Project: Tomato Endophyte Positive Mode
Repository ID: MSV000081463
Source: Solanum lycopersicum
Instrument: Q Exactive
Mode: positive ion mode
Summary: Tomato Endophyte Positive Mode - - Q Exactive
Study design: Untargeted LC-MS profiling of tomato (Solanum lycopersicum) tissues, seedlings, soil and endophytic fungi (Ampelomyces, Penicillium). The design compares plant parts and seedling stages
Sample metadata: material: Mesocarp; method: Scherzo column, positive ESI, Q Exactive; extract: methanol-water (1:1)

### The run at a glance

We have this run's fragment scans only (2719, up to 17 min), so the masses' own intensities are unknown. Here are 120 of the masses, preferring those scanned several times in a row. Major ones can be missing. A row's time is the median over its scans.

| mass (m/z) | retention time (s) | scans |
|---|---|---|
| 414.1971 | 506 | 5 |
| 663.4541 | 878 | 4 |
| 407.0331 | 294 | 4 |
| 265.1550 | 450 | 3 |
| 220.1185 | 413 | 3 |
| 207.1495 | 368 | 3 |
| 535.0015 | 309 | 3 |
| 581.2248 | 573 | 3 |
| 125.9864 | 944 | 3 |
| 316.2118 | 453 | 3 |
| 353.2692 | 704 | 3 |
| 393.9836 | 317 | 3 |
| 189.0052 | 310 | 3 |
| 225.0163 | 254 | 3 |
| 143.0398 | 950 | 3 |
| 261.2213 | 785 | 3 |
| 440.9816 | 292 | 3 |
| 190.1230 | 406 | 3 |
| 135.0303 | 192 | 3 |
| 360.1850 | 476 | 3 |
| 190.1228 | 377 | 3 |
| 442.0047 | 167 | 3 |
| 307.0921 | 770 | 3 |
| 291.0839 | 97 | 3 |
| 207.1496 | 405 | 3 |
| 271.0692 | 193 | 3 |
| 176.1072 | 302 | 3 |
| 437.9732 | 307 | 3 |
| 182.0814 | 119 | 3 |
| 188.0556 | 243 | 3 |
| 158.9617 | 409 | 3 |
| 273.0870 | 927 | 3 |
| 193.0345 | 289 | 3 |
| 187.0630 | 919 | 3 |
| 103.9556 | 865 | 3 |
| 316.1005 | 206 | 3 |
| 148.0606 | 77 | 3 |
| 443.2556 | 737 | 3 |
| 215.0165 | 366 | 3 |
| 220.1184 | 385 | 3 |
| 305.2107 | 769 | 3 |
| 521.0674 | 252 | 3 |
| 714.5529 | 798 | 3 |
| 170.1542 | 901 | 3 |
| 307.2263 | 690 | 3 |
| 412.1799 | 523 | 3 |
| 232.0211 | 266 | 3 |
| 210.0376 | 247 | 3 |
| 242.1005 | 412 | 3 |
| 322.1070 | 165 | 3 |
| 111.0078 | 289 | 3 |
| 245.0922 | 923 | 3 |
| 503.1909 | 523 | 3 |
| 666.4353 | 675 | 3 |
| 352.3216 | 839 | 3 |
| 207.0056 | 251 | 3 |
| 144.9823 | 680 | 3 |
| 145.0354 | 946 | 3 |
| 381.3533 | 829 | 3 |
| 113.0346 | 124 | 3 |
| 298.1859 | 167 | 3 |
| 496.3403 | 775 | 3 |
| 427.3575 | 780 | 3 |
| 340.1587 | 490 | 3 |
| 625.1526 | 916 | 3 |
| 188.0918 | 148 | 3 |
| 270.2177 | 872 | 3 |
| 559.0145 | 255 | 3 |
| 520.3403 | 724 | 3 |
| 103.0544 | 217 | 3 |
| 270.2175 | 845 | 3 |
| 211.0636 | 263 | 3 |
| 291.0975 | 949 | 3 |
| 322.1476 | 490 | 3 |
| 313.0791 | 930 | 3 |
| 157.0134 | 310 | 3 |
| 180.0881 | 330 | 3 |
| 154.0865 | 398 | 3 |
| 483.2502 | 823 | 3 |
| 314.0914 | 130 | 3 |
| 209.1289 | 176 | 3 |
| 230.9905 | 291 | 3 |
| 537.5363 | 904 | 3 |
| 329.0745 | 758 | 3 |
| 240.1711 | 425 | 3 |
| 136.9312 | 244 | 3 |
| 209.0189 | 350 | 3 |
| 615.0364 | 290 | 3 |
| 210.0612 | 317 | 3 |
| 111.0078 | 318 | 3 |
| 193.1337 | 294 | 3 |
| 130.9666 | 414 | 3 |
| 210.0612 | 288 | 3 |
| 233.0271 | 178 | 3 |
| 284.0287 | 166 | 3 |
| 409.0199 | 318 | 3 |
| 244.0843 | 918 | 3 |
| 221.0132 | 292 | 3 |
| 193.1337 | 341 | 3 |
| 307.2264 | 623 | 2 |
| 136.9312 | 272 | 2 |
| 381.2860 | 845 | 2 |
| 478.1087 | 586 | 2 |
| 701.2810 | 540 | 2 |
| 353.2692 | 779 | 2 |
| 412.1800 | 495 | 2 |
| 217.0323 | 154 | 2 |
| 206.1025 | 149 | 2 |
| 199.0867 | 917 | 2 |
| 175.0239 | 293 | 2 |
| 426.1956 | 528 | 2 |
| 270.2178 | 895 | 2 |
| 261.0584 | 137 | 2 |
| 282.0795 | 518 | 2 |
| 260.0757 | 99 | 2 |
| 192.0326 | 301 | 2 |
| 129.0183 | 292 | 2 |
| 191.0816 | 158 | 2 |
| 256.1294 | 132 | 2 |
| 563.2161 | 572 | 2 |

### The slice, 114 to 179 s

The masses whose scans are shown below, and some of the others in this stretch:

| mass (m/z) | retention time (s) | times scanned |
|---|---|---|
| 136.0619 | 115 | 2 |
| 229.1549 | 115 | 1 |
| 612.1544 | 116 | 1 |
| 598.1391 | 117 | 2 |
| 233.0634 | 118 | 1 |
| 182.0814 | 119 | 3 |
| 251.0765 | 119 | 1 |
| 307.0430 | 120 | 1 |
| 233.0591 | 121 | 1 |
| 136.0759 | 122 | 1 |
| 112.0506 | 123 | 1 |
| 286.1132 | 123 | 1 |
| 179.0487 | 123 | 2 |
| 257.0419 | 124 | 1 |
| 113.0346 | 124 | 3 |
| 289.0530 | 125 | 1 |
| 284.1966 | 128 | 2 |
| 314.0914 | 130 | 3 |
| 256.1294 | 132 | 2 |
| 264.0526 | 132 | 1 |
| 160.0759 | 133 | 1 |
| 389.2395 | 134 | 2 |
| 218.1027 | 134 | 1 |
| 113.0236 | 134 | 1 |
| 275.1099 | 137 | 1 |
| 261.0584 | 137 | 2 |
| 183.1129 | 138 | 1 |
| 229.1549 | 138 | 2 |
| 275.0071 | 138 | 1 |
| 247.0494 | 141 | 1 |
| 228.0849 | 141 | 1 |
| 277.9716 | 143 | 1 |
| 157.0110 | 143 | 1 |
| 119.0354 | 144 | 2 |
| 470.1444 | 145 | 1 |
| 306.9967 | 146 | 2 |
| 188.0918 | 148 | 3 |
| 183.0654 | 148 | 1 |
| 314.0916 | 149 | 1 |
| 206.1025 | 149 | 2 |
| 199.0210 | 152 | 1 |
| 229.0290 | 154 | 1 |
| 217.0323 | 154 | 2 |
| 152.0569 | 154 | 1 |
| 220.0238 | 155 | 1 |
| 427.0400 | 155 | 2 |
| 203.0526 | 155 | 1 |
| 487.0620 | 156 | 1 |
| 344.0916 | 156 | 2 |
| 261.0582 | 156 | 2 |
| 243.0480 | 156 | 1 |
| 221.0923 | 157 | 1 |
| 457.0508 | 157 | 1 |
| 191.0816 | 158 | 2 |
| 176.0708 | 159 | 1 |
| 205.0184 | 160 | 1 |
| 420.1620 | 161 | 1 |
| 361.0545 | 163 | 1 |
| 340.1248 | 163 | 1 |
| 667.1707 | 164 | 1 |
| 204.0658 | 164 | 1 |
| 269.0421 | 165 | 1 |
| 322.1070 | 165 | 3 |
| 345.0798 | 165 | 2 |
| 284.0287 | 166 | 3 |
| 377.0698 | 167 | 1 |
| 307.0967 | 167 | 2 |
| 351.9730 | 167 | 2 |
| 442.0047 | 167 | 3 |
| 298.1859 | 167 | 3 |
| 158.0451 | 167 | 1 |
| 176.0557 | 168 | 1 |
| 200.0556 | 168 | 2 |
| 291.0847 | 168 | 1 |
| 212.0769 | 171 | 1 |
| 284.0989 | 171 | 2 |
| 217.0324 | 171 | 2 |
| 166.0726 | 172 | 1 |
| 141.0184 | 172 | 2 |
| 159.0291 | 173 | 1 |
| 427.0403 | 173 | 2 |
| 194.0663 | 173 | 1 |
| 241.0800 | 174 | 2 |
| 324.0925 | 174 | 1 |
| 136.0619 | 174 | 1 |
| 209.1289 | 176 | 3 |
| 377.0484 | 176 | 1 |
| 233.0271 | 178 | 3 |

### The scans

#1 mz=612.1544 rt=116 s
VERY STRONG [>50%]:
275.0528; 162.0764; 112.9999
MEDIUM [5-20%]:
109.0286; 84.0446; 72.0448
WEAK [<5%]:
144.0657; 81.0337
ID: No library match. Candidate ion formulas, none certain: C24H31NNaO16+ 0.30; C19H35NO19P+ 0.24. Fragments with one fitting formula: 84.0446 C4H6NO+, 72.0448 C3H6NO+.

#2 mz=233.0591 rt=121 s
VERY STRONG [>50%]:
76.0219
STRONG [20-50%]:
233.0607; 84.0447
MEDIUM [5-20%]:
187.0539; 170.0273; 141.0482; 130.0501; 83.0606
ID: Composition C8H13N2O4S+; not identified further. Class: Carboxylic acids and derivatives.
Peak assignments: 76.0219 C2H6NS+ | 83.0606 C4H7N2+ | 84.0447 C4H6NO+ | 130.0501 C5H8NO3+ | 141.0482 C6H9N2S+ | 170.0273 C7H8NO2S+ | 187.0539 C7H11N2O2S+ | 233.0607 C8H13N2O4S+ precursor

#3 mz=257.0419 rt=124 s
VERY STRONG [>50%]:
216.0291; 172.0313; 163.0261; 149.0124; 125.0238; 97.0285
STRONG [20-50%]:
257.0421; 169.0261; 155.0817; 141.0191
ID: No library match. No confident formula. Fragments with one fitting formula: 141.0191 C6H5O4+, 125.0238 C6H5O3+.

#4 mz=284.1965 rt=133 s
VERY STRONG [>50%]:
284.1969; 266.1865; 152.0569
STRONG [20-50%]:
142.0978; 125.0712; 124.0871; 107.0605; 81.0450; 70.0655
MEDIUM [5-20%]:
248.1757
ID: Likely formula C14H25N3O3 ([M+H]+, ion C14H26N3O3+). A better scan would help confirm this.
Peak assignments: 70.0655 C4H8N+ | 81.0450 C4H5N2+ | 107.0605 C6H7N2+ | 124.0871 C6H10N3+ | 125.0712 C6H9N2O+ | 142.0978 C6H12N3O+ | 248.1757 C14H22N3O+ | 266.1865 C14H24N3O2+ | 284.1969 C14H26N3O3+ precursor

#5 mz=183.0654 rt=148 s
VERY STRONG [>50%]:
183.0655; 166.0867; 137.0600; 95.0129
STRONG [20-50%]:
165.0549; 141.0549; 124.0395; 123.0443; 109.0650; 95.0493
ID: Likely formula C9H10O4 ([M+H]+, ion C9H11O4+).
Peak assignments: 95.0129 C5H3O2+ | 95.0493 C6H7O+ | 109.0650 C7H9O+ | 123.0443 C7H7O2+ | 137.0600 C8H9O2+ | 141.0549 C7H9O3+ | 165.0549 C9H9O3+ | 183.0655 C9H11O4+ precursor

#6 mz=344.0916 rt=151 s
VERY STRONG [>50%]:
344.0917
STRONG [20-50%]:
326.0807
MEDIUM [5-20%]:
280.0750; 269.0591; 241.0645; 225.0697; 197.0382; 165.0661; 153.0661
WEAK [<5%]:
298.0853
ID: Likely formula C13H17N3O6S ([M+H]+, ion C13H18N3O6S+).
Peak assignments: 153.0661 C7H9N2O2+ | 165.0661 C8H9N2O2+ | 197.0382 C8H9N2O2S+ | 225.0697 C10H13N2O2S+ | 241.0645 C10H13N2O3S+ | 269.0591 C11H13N2O4S+ | 280.0750 C12H14N3O3S+ | 298.0853 C12H16N3O4S+ | 326.0807 C13H16N3O5S+ | 344.0917 C13H18N3O6S+ precursor

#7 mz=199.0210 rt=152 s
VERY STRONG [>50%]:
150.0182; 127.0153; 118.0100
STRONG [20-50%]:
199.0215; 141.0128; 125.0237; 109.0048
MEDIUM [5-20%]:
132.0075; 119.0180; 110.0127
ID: Best ion formula, uncertain: C6H8NaO6+. A better scan would help confirm this. Much of the strong signal is not assigned to this ion.

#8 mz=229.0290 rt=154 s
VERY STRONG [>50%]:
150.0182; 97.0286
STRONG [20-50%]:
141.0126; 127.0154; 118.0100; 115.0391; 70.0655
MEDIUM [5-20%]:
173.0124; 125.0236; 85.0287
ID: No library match. No confident formula. Fragments with one fitting formula: 125.0236 C6H5O3+, 115.0391 C5H7O3+, 85.0287 C4H5O2+, 70.0655 C4H8N+.

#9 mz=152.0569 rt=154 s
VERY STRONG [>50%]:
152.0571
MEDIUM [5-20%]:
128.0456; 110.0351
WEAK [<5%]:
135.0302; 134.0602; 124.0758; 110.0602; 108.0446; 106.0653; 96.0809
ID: Composition C5H6N5O+; not identified further.

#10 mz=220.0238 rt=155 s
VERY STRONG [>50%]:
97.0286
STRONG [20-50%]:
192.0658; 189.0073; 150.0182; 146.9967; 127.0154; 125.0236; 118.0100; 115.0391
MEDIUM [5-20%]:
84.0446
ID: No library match. No confident formula. Fragments with one fitting formula: 125.0236 C6H5O3+, 84.0446 C4H6NO+.

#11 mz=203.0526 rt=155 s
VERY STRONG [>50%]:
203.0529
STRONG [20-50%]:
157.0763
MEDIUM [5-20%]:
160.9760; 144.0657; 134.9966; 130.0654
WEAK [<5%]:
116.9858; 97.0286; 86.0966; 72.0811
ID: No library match. No confident formula. Fragments with one fitting formula: 157.0763 C10H9N2+, 130.0654 C9H8N+.

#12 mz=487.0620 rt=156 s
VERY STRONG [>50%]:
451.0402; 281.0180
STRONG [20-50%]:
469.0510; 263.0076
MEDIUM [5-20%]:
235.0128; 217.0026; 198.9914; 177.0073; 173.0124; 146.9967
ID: Likely metal adduct ion.

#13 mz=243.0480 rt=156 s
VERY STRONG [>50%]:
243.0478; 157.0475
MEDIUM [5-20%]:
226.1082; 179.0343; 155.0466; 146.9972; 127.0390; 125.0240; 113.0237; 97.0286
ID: Likely formula C8H12O7 ([M+Na]+, ion C8H12NaO7+).
Peak assignments: 97.0286 C5H5O2+ | 113.0237 C5H5O3+ | 125.0240 C6H5O3+ | 127.0390 C6H7O3+ | 157.0475 C5H10NaO4+ | 243.0478 C8H12NaO7+ precursor

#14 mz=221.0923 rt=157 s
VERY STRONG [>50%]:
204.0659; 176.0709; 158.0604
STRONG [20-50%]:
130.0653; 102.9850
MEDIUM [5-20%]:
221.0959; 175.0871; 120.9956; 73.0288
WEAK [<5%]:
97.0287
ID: [M+H]+ of C11H12N2O3; best candidate, uncertain: Oxindolylalanine, NC(CC1C(=O)Nc2ccccc21)C(=O)O.
Candidates for C11H12N2O3 [M+H]+, with the chance of each: Oxindolylalanine, NC(CC1C(=O)Nc2ccccc21)C(=O)O (0.59) | 2-amino-3-(5-hydroxy-1H-indol-4-yl)propanoic acid, NC(Cc1c(O)ccc2[nH]ccc12)C(=O)O (0.04) | 3-(4-oxo-2,3-dihydro-1H-quinazolin-2-yl)propanoic acid, O=C(O)CCC1NC(=O)c2ccccc2N1 (0.03) | none of these (0.34)
Peak assignments: 73.0288 C3H5O2+ | 97.0287 C5H5O2+ | 130.0653 C9H8N+ | 158.0604 C10H8NO+ | 175.0871 C10H11N2O+ | 176.0709 C10H10NO2+ | 204.0659 C11H10NO3+

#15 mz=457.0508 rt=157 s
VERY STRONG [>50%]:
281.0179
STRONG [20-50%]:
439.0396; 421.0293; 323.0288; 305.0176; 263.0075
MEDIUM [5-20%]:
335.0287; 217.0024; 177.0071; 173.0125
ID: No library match. Candidate ion formulas, none certain: C12H17N4O13S+ 0.15. Losses from the precursor: H2O to 439.0396, 2 H2O to 421.0293, C6H8O6 to 281.0179.

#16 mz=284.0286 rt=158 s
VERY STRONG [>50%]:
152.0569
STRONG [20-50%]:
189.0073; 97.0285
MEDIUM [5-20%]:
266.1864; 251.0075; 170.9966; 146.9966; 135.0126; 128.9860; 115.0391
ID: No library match. No confident formula.

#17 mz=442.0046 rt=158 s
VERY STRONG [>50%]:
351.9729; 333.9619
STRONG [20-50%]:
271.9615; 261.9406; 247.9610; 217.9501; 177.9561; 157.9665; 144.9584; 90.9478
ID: Likely inorganic or metal-containing ion.

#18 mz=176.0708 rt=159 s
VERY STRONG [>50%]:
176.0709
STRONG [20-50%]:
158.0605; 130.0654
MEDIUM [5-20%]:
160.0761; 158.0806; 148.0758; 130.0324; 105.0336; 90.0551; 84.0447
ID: Composition C10H10NO2+; not identified further.
Peak assignments: 84.0447 C4H6NO+ | 105.0336 C7H5O+ | 130.0654 C9H8N+ | 148.0758 C9H10NO+ | 158.0605 C10H8NO+ | 176.0709 C10H10NO2+ precursor

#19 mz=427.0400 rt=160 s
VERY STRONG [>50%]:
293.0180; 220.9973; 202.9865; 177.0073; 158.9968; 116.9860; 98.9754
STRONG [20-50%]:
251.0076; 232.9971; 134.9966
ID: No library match. Candidate ion formulas, none certain: C11H15N4O12S+ 0.16. Losses from the precursor: C6H8O6 to 251.0076.

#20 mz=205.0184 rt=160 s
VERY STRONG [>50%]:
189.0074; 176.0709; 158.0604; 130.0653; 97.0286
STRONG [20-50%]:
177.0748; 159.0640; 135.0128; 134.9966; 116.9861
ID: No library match. No confident formula.

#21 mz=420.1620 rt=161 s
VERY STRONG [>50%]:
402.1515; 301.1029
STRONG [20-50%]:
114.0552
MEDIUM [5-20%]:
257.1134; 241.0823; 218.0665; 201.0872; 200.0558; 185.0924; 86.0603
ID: Likely formula C16H25N3O10 ([M+H]+, ion C16H26N3O10+). Class: Carboxylic acids and derivatives.
Peak assignments: 86.0603 C4H8NO+ | 114.0552 C5H8NO2+ | 185.0924 C8H13N2O3+ | 200.0558 C8H10NO5+ | 201.0872 C8H13N2O4+ | 218.0665 C8H12NO6+ | 241.0823 C10H13N2O5+ | 257.1134 C11H17N2O5+ | 301.1029 C12H17N2O7+ | 402.1515 C16H24N3O9+

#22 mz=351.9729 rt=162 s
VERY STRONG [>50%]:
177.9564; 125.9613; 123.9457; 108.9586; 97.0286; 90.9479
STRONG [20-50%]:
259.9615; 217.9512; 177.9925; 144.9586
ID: Likely inorganic or metal-containing ion.

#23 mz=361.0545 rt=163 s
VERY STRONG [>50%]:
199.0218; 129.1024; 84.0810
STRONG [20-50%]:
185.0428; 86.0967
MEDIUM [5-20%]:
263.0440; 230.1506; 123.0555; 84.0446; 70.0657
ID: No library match. Candidate ion formulas, none certain: C11H14N4O8P+ 0.55. The first would be C11H13N4O8P as [M+H]+. If C11H14N4O8P+: assigned product ions: 263.0440 C8H12N2O6P+, 123.0555 C6H7N2O+, 84.0810 C5H10N+, 84.0446 C4H6NO+, 70.0657 C4H8N+.

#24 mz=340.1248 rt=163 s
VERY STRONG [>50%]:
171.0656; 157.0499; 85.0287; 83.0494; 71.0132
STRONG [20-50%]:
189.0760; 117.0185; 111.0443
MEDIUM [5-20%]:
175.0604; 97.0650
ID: Likely formula C12H18O10 ([M+NH4]+, ion C12H22NO10+).
Candidates for C12H18O10 [M+NH4]+, with the chance of each: Lepidimoic acid, CC1OC(O)C(OC2OC(C(=O)O)=CC(O)C2O)C(O)C1O (0.17) | CC(O)C(O)C(O)C(C=O)OC1OC(C(=O)O)=CC(O)C1O (0.03) | none of these (0.80)
Peak assignments: 71.0132 C3H3O2+ | 83.0494 C5H7O+ | 85.0287 C4H5O2+ | 97.0650 C6H9O+ | 111.0443 C6H7O2+ | 117.0185 C4H5O4+ | 157.0499 C7H9O4+ | 171.0656 C8H11O4+ | 175.0604 C7H11O5+ | 189.0760 C8H13O5+

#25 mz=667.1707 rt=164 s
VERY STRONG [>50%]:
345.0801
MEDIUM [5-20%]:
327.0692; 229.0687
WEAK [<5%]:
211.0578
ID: Appears at about the same time as scan 24, and together they fit one molecule, C12H18O10, as [M+NH4]+ there and [2M+Na]+ here. So this ion is probably C24H36NaO20+.
Peak assignments: 211.0578 C8H12NaO5+ | 229.0687 C8H14NaO6+ | 327.0692 C12H16NaO9+ | 345.0801 C12H18NaO10+

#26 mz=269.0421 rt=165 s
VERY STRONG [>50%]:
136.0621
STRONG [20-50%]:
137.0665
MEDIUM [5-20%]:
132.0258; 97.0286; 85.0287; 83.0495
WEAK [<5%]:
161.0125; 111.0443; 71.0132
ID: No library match. No confident formula. Fragments with one fitting formula: 97.0286 C5H5O2+, 85.0287 C4H5O2+, 83.0495 C5H7O+.

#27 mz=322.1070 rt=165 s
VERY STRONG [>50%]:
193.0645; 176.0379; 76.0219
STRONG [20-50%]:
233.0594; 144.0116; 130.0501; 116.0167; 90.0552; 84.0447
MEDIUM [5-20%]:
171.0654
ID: Tentatively COC(=O)CNC(=O)C(CS)NC(=O)CCC(N)C(=O)O or a related isomer (C11H19N3O6S, [M+H]+). Class: Carboxylic acids and derivatives.
Peak assignments: 76.0219 C2H6NS+ | 84.0447 C4H6NO+ | 90.0552 C3H8NO2+ | 116.0167 C4H6NOS+ | 130.0501 C5H8NO3+ | 144.0116 C5H6NO2S+ | 171.0654 C8H11O4+ | 176.0379 C6H10NO3S+ | 193.0645 C6H13N2O3S+ | 233.0594 C8H13N2O4S+

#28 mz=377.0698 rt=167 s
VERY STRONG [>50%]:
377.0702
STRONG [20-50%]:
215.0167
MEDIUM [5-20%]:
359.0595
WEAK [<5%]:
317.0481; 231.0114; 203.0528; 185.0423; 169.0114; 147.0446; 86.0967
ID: Likely formula C12H18O12 ([M+Na]+, ion C12H18NaO12+).
Candidates for C12H18O12 [M+Na]+, with the chance of each: O=CC(O)C(O)C(O)C(O)COC(=O)CC(O)(CC(=O)O)C(=O)O (0.17) | O=C(O)CC(O)(CC(=O)OCC1OC(O)C(O)C(O)C1O)C(=O)O (in silico) (0.05) | O=C(O)CC(O)(CC(=O)O)C(=O)OCC1OC(O)C(O)C(O)C1O (in silico) (0.03) | none of these (0.75)
Peak assignments: 147.0446 C9H7O2+ | 169.0114 C5H6NaO5+ | 185.0423 C6H10NaO5+ | 203.0528 C6H12NaO6+ | 215.0167 C6H8NaO7+ | 231.0114 C6H8NaO8+ | 317.0481 C10H14NaO10+ | 359.0595 C12H16NaO11+ | 377.0702 C12H18NaO12+ precursor

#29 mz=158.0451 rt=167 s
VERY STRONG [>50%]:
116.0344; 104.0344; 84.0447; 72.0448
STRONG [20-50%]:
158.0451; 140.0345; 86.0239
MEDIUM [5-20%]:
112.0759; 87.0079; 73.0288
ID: Composition C6H8NO4+; not identified further.
Peak assignments: 72.0448 C3H6NO+ | 73.0288 C3H5O2+ | 84.0447 C4H6NO+ | 86.0239 C3H4NO2+ | 87.0079 C3H3O3+ | 104.0344 C3H6NO3+ | 116.0344 C4H6NO3+ | 140.0345 C6H6NO3+ | 158.0451 C6H8NO4+ precursor

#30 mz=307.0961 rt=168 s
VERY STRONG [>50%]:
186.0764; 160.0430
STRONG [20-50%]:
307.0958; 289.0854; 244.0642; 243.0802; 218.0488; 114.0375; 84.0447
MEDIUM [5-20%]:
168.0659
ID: Best ion formula, uncertain: C11H19N2O6S+.
Peak assignments: 84.0447 C4H6NO+ | 114.0375 C5H8NS+ | 160.0430 C6H10NO2S+ | 168.0659 C8H10NO3+ | 186.0764 C8H12NO4+ | 218.0488 C8H12NO4S+ | 243.0802 C10H15N2O3S+ | 244.0642 C10H14NO4S+ | 289.0854 C11H17N2O5S+ | 307.0958 C11H19N2O6S+ precursor

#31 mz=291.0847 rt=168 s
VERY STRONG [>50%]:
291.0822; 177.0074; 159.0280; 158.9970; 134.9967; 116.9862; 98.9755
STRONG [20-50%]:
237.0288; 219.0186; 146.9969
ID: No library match. No confident formula.

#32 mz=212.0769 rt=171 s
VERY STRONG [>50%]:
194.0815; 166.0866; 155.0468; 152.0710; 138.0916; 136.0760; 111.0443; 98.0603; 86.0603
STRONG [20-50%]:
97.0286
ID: Best ion formula, uncertain: C6H14NO7+. This ion alone may not settle the call. Much of the strong signal is not assigned to this ion.

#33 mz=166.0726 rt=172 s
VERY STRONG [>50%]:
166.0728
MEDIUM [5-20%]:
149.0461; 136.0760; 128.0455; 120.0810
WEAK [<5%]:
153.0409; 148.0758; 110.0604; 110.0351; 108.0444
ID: Likely formula C6H7N5O ([M+H]+, ion C6H8N5O+).

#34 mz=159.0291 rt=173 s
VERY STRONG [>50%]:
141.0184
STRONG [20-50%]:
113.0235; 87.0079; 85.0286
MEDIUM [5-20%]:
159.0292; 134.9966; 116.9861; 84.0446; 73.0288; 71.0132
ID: Composition C6H7O5+; not identified further.
Peak assignments: 71.0132 C3H3O2+ | 73.0288 C3H5O2+ | 85.0286 C4H5O2+ | 87.0079 C3H3O3+ | 113.0235 C5H5O3+ | 141.0184 C6H5O4+ | 159.0292 C6H7O5+ precursor

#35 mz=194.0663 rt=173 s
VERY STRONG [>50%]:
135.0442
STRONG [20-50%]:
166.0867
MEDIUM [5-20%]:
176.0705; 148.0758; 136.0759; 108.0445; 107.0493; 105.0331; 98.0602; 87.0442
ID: Best ion formula, uncertain: C6H12NO6+. This ion alone may not settle the call.

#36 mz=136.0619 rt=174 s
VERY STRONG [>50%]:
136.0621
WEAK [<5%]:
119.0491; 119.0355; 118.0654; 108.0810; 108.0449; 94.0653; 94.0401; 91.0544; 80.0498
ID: Composition C5H6N5+; not identified further.

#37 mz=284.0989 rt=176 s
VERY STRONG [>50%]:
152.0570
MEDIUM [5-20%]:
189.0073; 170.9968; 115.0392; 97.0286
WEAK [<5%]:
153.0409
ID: Likely formula C10H13N5O5 ([M+H]+, ion C10H14N5O5+).
Peak assignments: 97.0286 C5H5O2+ | 115.0392 C5H7O3+ | 152.0570 C5H6N5O+ | 153.0409 C5H5N4O2+

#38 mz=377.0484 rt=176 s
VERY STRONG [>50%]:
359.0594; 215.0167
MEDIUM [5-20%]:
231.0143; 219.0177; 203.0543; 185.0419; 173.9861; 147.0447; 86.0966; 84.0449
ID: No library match. No confident formula. Fragments with one fitting formula: 86.0966 C5H12N+, 84.0449 C4H6NO+.

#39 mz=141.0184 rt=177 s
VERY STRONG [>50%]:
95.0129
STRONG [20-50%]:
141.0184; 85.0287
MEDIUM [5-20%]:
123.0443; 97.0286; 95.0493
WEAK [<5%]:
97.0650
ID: Likely formula C6H4O4 ([M+H]+, ion C6H5O4+).
Candidates for C6H4O4 [M+H]+, with the chance of each: 2-(furan-2-yl)-2-oxoacetic acid, O=C(O)C(=O)c1ccco1 (0.13) | none of these (0.87)
Peak assignments: 85.0287 C4H5O2+ | 95.0129 C5H3O2+ | 97.0286 C5H5O2+ | 141.0184 C6H5O4+ precursor

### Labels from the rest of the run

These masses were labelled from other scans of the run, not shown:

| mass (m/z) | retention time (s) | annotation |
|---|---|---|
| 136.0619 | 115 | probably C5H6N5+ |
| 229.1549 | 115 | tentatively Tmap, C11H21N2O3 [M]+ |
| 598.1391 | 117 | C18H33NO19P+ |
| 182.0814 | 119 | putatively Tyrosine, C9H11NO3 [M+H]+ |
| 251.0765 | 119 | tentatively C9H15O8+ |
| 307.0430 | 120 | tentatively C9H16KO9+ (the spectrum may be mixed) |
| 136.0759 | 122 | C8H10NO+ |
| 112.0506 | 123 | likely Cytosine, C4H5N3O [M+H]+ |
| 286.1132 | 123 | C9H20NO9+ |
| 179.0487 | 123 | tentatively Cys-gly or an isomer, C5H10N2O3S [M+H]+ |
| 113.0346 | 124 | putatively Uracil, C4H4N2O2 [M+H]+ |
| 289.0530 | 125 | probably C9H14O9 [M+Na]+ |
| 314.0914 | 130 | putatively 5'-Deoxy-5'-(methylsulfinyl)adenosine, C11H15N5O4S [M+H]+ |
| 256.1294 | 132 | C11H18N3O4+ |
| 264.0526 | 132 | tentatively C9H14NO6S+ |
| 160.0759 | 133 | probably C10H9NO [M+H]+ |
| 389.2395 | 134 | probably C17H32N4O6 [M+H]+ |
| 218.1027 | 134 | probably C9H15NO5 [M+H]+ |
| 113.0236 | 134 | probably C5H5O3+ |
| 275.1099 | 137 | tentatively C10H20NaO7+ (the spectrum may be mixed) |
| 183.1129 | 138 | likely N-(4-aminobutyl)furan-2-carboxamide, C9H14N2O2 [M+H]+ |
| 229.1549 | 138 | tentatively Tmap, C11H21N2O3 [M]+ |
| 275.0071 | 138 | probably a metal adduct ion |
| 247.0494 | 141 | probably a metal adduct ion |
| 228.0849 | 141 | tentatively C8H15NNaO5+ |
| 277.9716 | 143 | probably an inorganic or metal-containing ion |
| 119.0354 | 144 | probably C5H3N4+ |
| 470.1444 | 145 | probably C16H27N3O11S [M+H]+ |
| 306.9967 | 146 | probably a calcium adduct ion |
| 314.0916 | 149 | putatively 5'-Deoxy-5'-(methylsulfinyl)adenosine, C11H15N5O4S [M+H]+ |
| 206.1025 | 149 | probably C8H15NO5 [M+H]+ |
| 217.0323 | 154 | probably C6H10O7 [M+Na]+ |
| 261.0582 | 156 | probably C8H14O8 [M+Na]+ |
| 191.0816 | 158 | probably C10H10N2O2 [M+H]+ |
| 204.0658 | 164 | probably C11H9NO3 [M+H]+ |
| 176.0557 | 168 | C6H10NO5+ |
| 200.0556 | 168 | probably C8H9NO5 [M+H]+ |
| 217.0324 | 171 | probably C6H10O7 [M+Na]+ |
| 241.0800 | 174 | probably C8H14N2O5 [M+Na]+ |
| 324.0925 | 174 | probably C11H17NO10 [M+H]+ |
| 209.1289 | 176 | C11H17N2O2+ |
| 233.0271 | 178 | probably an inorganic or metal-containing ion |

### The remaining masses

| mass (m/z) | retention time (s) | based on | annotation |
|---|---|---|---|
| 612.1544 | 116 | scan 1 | unassigned |
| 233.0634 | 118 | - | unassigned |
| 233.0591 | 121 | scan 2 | C8H13N2O4S+ |
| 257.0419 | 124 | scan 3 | unassigned |
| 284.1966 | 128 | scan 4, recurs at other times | probably C14H25N3O3 [M+H]+ (perhaps background, or a peak's tail) |
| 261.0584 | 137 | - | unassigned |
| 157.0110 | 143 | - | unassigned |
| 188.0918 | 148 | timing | probably [M+H-H2O]+ of the molecule that gives 206.1025 (C8H15NO5) |
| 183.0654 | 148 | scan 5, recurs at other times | probably C9H10O4 [M+H]+ (perhaps background, or a peak's tail) |
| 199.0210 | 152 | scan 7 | tentatively C6H8NaO6+ (the spectrum may be mixed) |
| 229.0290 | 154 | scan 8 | unassigned |
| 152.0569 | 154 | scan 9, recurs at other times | probably C5H6N5O+ (perhaps background, or a peak's tail) |
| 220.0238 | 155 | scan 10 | unassigned |
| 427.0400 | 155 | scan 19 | unassigned |
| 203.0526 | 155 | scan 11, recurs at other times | unassigned (perhaps background, or a peak's tail) |
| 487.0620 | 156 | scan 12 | probably a metal adduct ion |
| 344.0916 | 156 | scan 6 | probably C13H17N3O6S [M+H]+ |
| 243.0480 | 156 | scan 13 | probably C8H12O7 [M+Na]+ |
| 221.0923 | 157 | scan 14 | tentatively Oxindolylalanine, C11H12N2O3 [M+H]+ |
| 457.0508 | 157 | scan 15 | unassigned |
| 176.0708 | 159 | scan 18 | C10H10NO2+ |
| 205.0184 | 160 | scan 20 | unassigned |
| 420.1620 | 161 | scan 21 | probably C16H25N3O10 [M+H]+ |
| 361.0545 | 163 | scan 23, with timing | probably [M+K]+ of the molecule that gives 340.1248 (C12H18O10) |
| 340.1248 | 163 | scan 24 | probably C12H18O10 [M+NH4]+ |
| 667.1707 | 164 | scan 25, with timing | probably [2M+Na]+ of the molecule that gives 340.1248 (C12H18O10) |
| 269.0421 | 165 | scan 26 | unassigned |
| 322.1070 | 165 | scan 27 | tentatively COC(=O)CNC(=O)C(CS)NC(=O)CCC(N)C(=O)O or an isomer, C11H19N3O6S [M+H]+ |
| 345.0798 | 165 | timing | probably [M+Na]+ of the molecule that gives 340.1248 (C12H18O10) |
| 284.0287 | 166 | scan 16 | unassigned |
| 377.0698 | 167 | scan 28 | probably C12H18O12 [M+Na]+ |
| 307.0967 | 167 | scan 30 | tentatively C11H19N2O6S+ |
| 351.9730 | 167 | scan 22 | probably an inorganic or metal-containing ion |
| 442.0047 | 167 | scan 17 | probably an inorganic or metal-containing ion |
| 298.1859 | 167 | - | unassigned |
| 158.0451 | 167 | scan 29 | C6H8NO4+ |
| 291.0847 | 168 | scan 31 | unassigned |
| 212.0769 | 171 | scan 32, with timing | probably [M+NH4]+ of the molecule that gives 217.0324 (C6H10O7) |
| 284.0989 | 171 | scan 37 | probably C10H13N5O5 [M+H]+ |
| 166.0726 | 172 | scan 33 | probably C6H7N5O [M+H]+ |
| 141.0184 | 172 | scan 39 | probably C6H4O4 [M+H]+ |
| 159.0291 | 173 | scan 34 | C6H7O5+ |
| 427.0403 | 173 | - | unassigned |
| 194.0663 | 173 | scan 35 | tentatively C6H12NO6+ |
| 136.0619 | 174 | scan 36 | probably C5H6N5+ |
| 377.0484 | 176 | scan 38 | unassigned |

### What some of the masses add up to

- At 149 s, 2 masses probably come from one molecule, C8H15NO5: 206.1025 [M+H]+ and 188.0918 [M+H-H2O]+.
- At 163 s, 4 masses probably come from one molecule, C12H18O10: 340.1248 [M+NH4]+, 345.0798 [M+Na]+, 361.0545 [M+K]+ and 667.1707 [2M+Na]+.
- At 171 s, 2 masses probably come from one molecule, C6H10O7: 217.0324 [M+Na]+ and 212.0769 [M+NH4]+.